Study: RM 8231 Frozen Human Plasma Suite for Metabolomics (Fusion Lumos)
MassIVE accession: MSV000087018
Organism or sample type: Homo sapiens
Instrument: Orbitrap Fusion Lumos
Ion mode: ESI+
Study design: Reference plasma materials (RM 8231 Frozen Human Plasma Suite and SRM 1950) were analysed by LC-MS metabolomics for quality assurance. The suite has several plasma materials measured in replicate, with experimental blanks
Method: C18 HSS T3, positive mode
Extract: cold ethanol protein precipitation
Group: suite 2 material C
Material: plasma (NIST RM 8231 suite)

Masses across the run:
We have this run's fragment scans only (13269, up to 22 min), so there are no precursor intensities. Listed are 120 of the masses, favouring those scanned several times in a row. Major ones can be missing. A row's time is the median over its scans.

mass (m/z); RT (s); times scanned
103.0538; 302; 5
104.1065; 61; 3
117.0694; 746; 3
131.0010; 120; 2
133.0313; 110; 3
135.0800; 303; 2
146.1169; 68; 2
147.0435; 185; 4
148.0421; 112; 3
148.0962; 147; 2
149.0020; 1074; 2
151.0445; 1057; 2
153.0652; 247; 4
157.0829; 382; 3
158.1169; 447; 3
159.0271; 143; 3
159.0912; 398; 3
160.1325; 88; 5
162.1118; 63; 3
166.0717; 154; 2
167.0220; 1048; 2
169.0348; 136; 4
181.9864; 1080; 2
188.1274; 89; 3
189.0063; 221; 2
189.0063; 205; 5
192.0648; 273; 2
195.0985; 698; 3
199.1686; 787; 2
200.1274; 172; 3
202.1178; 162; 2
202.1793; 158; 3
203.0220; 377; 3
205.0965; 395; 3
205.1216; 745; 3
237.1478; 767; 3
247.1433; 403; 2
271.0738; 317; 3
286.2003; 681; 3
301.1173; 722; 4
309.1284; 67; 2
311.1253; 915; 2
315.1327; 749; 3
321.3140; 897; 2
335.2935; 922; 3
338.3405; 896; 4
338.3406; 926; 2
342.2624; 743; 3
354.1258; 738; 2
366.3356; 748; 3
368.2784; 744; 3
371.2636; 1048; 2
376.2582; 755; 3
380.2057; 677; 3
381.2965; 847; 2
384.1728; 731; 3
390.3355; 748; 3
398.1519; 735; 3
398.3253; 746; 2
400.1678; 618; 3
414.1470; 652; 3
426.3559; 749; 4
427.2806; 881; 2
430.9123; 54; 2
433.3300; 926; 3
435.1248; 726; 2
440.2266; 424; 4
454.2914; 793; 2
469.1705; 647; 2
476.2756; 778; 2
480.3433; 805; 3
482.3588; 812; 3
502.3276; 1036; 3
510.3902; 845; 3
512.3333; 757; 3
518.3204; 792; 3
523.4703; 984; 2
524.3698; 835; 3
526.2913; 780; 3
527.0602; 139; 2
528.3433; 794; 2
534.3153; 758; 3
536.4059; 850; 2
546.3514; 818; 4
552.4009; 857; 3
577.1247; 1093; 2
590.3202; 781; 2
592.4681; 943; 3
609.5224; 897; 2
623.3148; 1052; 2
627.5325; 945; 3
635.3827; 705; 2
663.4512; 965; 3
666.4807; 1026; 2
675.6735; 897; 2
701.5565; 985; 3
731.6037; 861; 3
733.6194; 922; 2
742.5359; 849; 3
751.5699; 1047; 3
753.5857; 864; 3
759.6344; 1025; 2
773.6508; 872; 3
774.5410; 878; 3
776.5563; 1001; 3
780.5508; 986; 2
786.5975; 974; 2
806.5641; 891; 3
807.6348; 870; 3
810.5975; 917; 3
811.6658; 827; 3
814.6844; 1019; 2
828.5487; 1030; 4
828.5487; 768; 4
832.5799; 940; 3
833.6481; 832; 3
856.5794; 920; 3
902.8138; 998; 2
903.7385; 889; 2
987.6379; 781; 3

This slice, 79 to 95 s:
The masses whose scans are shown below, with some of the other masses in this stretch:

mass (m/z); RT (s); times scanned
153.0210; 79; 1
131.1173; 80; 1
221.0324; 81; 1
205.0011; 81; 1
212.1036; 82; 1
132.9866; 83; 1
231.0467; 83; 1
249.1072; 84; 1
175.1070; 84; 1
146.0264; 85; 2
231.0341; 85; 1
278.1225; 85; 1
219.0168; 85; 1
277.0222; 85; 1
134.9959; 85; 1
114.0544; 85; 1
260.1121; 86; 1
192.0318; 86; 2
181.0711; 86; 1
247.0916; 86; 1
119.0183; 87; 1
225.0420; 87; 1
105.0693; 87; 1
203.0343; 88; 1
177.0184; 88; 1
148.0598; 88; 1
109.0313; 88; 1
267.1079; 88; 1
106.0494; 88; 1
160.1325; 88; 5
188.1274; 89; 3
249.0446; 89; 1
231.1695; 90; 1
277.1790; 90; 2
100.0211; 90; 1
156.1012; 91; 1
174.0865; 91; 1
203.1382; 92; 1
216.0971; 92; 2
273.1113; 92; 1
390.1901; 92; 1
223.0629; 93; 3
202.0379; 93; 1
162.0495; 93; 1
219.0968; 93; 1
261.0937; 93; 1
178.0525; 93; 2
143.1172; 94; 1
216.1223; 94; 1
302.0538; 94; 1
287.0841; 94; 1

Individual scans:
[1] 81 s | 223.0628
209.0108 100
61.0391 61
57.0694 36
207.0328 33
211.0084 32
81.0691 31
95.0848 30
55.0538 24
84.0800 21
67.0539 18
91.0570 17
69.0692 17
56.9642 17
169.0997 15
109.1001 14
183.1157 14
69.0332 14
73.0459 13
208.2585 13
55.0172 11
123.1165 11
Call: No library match. No formula scored well. Fragments with one fitting formula: 95.0848 C7H11+, 84.0800 C5H10N+, 81.0691 C6H9+, 69.0692 C5H9+, 69.0332 C4H5O+, 67.0539 C5H7+, 57.0694 C4H9+, 55.0538 C4H7+, 55.0172 C3H3O+.

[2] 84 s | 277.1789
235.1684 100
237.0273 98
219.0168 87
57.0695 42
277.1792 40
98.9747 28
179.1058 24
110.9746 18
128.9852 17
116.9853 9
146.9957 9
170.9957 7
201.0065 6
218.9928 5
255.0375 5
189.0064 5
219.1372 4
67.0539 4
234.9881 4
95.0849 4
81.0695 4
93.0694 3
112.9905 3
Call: Tentative composition C17H25O3+. Much of the strong signal is not assigned to this ion.

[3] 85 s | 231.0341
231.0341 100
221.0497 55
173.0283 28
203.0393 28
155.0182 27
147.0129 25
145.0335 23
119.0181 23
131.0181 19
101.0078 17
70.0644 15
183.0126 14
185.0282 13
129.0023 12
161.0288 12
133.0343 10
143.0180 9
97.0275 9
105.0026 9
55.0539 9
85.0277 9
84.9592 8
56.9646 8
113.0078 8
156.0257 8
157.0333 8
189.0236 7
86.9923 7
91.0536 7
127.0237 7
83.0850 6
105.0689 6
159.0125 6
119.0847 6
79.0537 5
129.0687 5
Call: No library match. No formula scored well. Losses from the precursor: CO to 203.0393, CH2O2 to 185.0282, C2H2O3 to 157.0333, C3H2O3 to 145.0335.

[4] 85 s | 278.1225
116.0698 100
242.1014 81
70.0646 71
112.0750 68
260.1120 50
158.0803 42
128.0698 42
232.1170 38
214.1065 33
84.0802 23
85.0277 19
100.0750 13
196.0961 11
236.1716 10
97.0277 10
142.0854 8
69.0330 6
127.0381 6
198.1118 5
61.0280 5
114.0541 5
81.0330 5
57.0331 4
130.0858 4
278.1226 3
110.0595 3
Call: Likely formula C11H19NO7 ([M+H]+, ion C11H20NO7+). Class: Carboxylic acids and derivatives.
Ranked candidates for C11H19NO7 [M+H]+:
- O=C(O)C1CCCN1CC1(O)OCC(O)C(O)C1O, p=0.09
- N-(1-Deoxy-1-fructosyl)proline, O=C(O)C1CCCN1CC1(O)OC(CO)C(O)C1O, p=0.07
- O=C(O)C1CCCN1C1C(O)OC(CO)C(O)C1O, p=0.04
- O=CC(O)C(O)C(O)C(O)CN1CCCC1C(=O)O (in silico), p=0.03
- not listed, p=0.77
Peak formulas, by exact mass:
- 61.0280 C2H5O2+
- 69.0330 C4H5O+
- 70.0646 C4H8N+
- 81.0330 C5H5O+
- 84.0802 C5H10N+
- 85.0277 C4H5O2+
- 97.0277 C5H5O2+
- 100.0750 C5H10NO+
- 112.0750 C6H10NO+
- 114.0541 C5H8NO2+
- 116.0698 C5H10NO2+
- 127.0381 C6H7O3+
- 128.0698 C6H10NO2+
- 142.0854 C7H12NO2+
- 158.0803 C7H12NO3+
- 196.0961 C10H14NO3+
- 198.1118 C10H16NO3+ (CH4O4 lost)
- 214.1065 C10H16NO4+ (CH2O2 + H2O lost)
- 232.1170 C10H18NO5+ (CH2O2 lost)
- 242.1014 C11H16NO5+ (2 H2O lost)
- 260.1120 C11H18NO6+ (H2O lost)
- 278.1226 precursor

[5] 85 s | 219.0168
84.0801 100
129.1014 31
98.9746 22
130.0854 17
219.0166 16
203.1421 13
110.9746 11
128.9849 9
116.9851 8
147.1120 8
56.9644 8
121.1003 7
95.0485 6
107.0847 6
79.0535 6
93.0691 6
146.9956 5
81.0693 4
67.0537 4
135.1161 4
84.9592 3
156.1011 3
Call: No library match. No formula scored well.

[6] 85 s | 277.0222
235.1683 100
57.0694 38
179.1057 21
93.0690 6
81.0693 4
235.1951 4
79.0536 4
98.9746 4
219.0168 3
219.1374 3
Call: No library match. No formula scored well. Fragments with one fitting formula: 57.0694 C4H9+.

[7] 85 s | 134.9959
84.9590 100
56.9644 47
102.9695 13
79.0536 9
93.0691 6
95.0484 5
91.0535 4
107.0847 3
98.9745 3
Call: Probably not a sample metabolite as such: calcium adduct ion, CaC2H7O4+.

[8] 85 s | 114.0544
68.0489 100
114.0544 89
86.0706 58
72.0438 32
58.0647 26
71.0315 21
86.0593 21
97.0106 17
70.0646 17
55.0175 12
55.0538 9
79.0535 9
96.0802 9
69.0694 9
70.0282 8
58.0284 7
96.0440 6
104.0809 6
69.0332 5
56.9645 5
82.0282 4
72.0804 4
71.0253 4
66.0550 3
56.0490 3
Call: Likely formula C5H7NO2 ([M+H]+, ion C5H8NO2+).
Peak formulas, by exact mass:
- 55.0175 C3H3O+ (C2H5NO lost)
- 55.0538 C4H7+ (CHNO2 lost)
- 58.0284 C2H4NO+ (C3H4O lost)
- 58.0647 C3H8N+ (C2O2 lost)
- 68.0489 C4H6N+ (CH2O2 lost)
- 69.0332 C4H5O+ (CH3NO lost)
- 70.0282 C3H4NO+ (C2H4O lost)
- 70.0646 C4H8N+ (CO2 lost)
- 72.0438 C3H6NO+ (C2H2O lost)
- 82.0282 C4H4NO+ (CH4O lost)
- 86.0593 C4H8NO+ (CO lost)
- 96.0440 C5H6NO+ (H2O lost)
- 114.0544 precursor

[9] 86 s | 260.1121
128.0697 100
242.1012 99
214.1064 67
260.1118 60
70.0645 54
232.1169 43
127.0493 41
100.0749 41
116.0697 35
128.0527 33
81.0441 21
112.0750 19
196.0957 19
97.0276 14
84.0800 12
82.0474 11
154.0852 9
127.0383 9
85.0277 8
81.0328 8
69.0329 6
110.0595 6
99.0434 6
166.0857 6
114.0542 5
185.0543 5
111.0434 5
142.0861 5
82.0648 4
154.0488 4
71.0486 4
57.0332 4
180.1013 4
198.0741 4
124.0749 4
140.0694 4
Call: Comes out with scan 4, and the two masses fit one molecule, C11H19NO7, as [M+H]+ there and [M+H-H2O]+ here. That would make the ion C11H18NO6+.
Peak formulas, by exact mass:
- 57.0332 C3H5O+
- 69.0329 C4H5O+
- 70.0645 C4H8N+
- 71.0486 C4H7O+
- 81.0328 C5H5O+
- 82.0648 C5H8N+
- 84.0800 C5H10N+
- 85.0277 C4H5O2+
- 97.0276 C5H5O2+
- 99.0434 C5H7O2+
- 100.0749 C5H10NO+
- 110.0595 C6H8NO+
- 111.0434 C6H7O2+
- 112.0750 C6H10NO+
- 114.0542 C5H8NO2+
- 116.0697 C5H10NO2+
- 127.0383 C6H7O3+
- 128.0697 C6H10NO2+
- 142.0861 C7H12NO2+
- 154.0488 C7H8NO3+
- 154.0852 C8H12NO2+
- 166.0857 C9H12NO2+ (C2H6O4 lost)
- 180.1013 C10H14NO2+ (CH4O4 lost)
- 196.0957 C10H14NO3+ (CH2O2 + H2O lost)
- 198.0741 C9H12NO4+ (C2H6O2 lost)
- 214.1064 C10H16NO4+ (CH2O2 lost)
- 232.1169 C10H18NO5+ (CO lost)
- 242.1012 C11H16NO5+ (H2O lost)
- 260.1118 precursor

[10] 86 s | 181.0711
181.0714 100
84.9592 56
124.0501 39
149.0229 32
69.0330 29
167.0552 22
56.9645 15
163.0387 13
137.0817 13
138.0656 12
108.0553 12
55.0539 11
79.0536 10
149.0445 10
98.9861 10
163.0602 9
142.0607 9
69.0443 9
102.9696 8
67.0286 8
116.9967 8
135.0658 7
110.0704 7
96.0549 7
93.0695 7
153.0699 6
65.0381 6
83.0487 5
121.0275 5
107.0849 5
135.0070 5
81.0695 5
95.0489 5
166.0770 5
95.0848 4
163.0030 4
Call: Likely formula C7H8N4O2 ([M+H]+, ion C7H9N4O2+).
Ranked candidates for C7H8N4O2 [M+H]+:
- Paraxanthine, Cn1c(O)nc2ncn(C)c2c1=O, p=0.22
- Theophylline, Cn1c(=O)c2[nH]cnc2n(C)c1=O, p=0.15
- Theobromine, Cn1cnc2c1c(=O)[nH]c(=O)n2C, p=0.05
- not listed, p=0.58
Peak formulas, by exact mass:
- 55.0539 C4H7+
- 65.0381 C5H5+
- 67.0286 C3H3N2+
- 69.0330 C4H5O+
- 69.0443 C3H5N2+
- 83.0487 C5H7O+ (C2H2N4O lost)
- 96.0549 C4H6N3+ (C3H3NO2 lost)
- 108.0553 C5H6N3+ (C2H3NO2 lost)
- 110.0704 C5H8N3+ (C2HNO2 lost)
- 124.0501 C5H6N3O+ (C2H3NO lost)
- 135.0658 C6H7N4+ (CH2O2 lost)
- 137.0817 C6H9N4+ (CO2 lost)
- 138.0656 C6H8N3O+ (HNCO lost)
- 142.0607 C5H8N3O2+ (C2HN lost)
- 149.0445 C6H5N4O+ (CH4O lost)
- 163.0602 C7H7N4O+ (H2O lost)
- 167.0552 C6H7N4O2+ (CH2 lost)
- 181.0714 precursor

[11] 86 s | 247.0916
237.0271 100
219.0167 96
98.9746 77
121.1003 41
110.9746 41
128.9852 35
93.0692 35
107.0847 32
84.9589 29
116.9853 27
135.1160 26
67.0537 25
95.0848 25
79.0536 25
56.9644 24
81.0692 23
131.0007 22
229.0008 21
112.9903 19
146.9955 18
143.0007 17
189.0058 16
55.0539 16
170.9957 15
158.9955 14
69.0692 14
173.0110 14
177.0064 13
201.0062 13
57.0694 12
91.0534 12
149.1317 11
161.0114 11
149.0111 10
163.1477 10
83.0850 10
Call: Tentative composition C9H15N2O6+. This scan alone may not settle the call. Much of the strong signal is not assigned to this ion.

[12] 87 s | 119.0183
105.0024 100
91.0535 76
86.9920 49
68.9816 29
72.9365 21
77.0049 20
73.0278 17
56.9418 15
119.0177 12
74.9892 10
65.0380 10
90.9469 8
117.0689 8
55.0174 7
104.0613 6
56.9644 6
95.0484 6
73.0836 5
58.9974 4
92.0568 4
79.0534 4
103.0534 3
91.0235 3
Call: Probably not a sample metabolite as such: magnesium adduct ion, MgC2H7O4+.

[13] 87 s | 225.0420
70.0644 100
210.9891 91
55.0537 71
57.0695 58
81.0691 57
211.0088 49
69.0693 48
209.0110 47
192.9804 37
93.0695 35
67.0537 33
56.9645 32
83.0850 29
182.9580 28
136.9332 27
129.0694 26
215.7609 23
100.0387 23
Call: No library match. No formula scored well. Fragments with one fitting formula: 93.0695 C7H9+, 83.0850 C6H11+, 81.0691 C6H9+, 70.0644 C4H8N+, 69.0693 C5H9+, 67.0537 C5H7+, 57.0695 C4H9+, 55.0537 C4H7+.

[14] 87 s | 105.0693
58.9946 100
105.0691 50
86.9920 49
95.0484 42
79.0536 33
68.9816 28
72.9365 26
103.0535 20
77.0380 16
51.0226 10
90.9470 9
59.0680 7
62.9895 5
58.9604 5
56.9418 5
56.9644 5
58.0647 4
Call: Tentative composition C8H9+. Much of the strong signal is not assigned to this ion.

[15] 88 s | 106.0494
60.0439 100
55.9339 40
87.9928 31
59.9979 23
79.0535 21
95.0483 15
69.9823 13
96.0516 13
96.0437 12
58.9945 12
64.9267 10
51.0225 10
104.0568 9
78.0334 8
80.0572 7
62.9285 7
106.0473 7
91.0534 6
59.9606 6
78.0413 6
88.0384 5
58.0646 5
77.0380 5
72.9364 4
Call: Likely formula C3H7NO3 ([M+H]+, ion C3H8NO3+).

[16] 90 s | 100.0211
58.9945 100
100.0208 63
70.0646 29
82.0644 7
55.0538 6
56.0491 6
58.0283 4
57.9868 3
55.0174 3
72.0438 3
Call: Ion formula C4H6NS+; adduct and structure open. Class: Azoles. May be an in-source fragment.
Peak formulas, by exact mass:
- 56.0491 C3H6N+ (CS lost)
- 58.9945 C2H3S+ (C2H3N lost)
- 100.0208 precursor

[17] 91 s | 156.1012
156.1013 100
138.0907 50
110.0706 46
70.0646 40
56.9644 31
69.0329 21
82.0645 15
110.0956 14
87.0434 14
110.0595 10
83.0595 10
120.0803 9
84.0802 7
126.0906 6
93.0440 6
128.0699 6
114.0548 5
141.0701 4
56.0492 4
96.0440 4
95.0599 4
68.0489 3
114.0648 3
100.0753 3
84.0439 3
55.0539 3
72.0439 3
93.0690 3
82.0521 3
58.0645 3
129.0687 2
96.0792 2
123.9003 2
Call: Ion formula C8H14NO2+; adduct and structure open.
Peak formulas, by exact mass:
- 55.0539 C4H7+
- 56.0492 C3H6N+
- 58.0645 C3H8N+ (C5H6O2 lost)
- 68.0489 C4H6N+ (C4H8O2 lost)
- 69.0329 C4H5O+ (C4H9NO lost)
- 70.0646 C4H8N+ (C4H6O2 lost)
- 72.0439 C3H6NO+ (C5H8O lost)
- 82.0645 C5H8N+ (C3H6O2 lost)
- 84.0439 C4H6NO+ (C4H8O lost)
- 84.0802 C5H10N+ (C3H4O2 lost)
- 87.0434 C4H7O2+ (C4H7N lost)
- 93.0690 C7H9+ (CH5NO2 lost)
- 96.0440 C5H6NO+ (C3H8O lost)
- 96.0792 C6H10N+ (C2H4O2 lost)
- 100.0753 C5H10NO+ (C3H4O lost)
- 110.0595 C6H8NO+ (C2H6O lost)
- 110.0956 C7H12N+ (CH2O2 lost)
- 114.0548 C5H8NO2+ (C3H6 lost)
- 120.0803 C8H10N+ (2 H2O lost)
- 126.0906 C7H12NO+ (CH2O lost)
- 128.0699 C6H10NO2+ (C2H4 lost)
- 138.0907 C8H12NO+ (H2O lost)
- 156.1013 precursor

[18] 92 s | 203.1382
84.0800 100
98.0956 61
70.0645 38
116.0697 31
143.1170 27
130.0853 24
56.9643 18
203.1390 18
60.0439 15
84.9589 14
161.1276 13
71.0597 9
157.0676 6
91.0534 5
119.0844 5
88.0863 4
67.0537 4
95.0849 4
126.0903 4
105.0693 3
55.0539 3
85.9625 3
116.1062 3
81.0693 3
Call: Likely formula C9H18N2O3 ([M+H]+, ion C9H19N2O3+). Class: Carboxylic acids and derivatives.
Ranked candidates for C9H18N2O3 [M+H]+:
- N2-acetyl,N6-methyllysine, CNCCCCC(NC(C)=O)C(=O)O, p=0.41
- not listed, p=0.59
Peak formulas, by exact mass:
- 60.0439 C2H6NO+
- 70.0645 C4H8N+
- 71.0597 C3H7N2+
- 84.0800 C5H10N+
- 91.0534 C7H7+
- 98.0956 C6H12N+
- 116.0697 C5H10NO2+ (C4H9NO lost)
- 130.0853 C6H12NO2+ (C3H7NO lost)
- 143.1170 C7H15N2O+ (C2H4O2 lost)
- 161.1276 C7H17N2O2+ (C2H2O lost)
- 203.1390 precursor

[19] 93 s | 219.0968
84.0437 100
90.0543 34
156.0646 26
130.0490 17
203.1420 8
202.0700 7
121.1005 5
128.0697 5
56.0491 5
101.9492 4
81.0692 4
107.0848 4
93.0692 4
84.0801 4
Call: Formula C8H14N2O5, ion [M+H]+. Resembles Gamma-Glutamylalanine (CC(NC(=O)CCC(N)C(=O)O)C(=O)O) but not peak for peak; possibly an isomer. Class: Organic acids and derivatives / Carboxylic acids and derivatives.
Peak formulas, by exact mass:
- 56.0491 C3H6N+
- 84.0437 C4H6NO+
- 84.0801 C5H10N+
- 90.0543 C3H8NO2+
- 128.0697 C6H10NO2+ (C2H5NO3 lost)
- 130.0490 C5H8NO3+ (C3H7NO2 lost)
- 156.0646 C7H10NO3+ (CH5NO2 lost)
- 202.0700 C8H12NO5+ (NH3 lost)

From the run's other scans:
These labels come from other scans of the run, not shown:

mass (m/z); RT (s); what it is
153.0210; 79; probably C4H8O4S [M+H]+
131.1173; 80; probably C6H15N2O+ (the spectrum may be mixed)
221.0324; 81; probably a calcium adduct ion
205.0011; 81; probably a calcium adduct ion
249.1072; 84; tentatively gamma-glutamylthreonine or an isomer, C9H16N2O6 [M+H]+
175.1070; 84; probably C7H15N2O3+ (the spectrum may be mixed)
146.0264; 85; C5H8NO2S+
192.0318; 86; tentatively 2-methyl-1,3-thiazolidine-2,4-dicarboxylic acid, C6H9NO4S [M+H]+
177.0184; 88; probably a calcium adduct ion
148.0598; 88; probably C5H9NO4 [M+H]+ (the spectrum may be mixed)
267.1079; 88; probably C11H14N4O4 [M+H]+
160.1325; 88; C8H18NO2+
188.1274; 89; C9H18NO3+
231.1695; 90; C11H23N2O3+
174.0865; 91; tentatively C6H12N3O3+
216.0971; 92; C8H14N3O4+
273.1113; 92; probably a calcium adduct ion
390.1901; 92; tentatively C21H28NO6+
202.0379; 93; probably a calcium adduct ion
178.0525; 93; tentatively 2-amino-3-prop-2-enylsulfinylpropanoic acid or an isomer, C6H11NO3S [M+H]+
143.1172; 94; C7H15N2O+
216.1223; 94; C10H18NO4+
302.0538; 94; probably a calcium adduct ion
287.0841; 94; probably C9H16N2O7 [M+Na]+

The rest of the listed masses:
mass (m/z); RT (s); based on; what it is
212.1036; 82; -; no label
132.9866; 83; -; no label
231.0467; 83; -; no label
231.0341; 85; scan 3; no label
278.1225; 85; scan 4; probably C11H19NO7 [M+H]+
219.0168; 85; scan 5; no label
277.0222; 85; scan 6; no label
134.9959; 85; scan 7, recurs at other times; probably a calcium adduct ion (perhaps background, or a peak's tail)
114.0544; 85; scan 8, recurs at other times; probably C5H7NO2 [M+H]+ (perhaps background, or a peak's tail)
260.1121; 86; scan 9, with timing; probably [M+H-H2O]+ of the molecule that gives 278.1225 (C11H19NO7)
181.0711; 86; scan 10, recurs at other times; probably C7H8N4O2 [M+H]+ (perhaps background, or a peak's tail)
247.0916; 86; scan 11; tentatively C9H15N2O6+ (the spectrum may be mixed)
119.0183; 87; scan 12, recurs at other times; probably a magnesium adduct ion (perhaps background, or a peak's tail)
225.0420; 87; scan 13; no label
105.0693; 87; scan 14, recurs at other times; tentatively C8H9+ (the spectrum may be mixed) (perhaps background, or a peak's tail)
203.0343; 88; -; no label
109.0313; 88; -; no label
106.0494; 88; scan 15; probably C3H7NO3 [M+H]+
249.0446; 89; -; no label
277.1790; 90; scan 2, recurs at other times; tentatively C17H25O3+ (the spectrum may be mixed) (perhaps background, or a peak's tail)
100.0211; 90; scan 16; C4H6NS+
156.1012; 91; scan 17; C8H14NO2+
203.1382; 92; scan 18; probably C9H18N2O3 [M+H]+
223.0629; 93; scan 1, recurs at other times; no label (perhaps background, or a peak's tail)
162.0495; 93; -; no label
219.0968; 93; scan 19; tentatively Gamma-Glutamylalanine or an isomer, C8H14N2O5 [M+H]+
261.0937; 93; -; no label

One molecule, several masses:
- At 85 s, 2 masses probably come from one molecule, C11H19NO7: 278.1225 [M+H]+ and 260.1121 [M+H-H2O]+.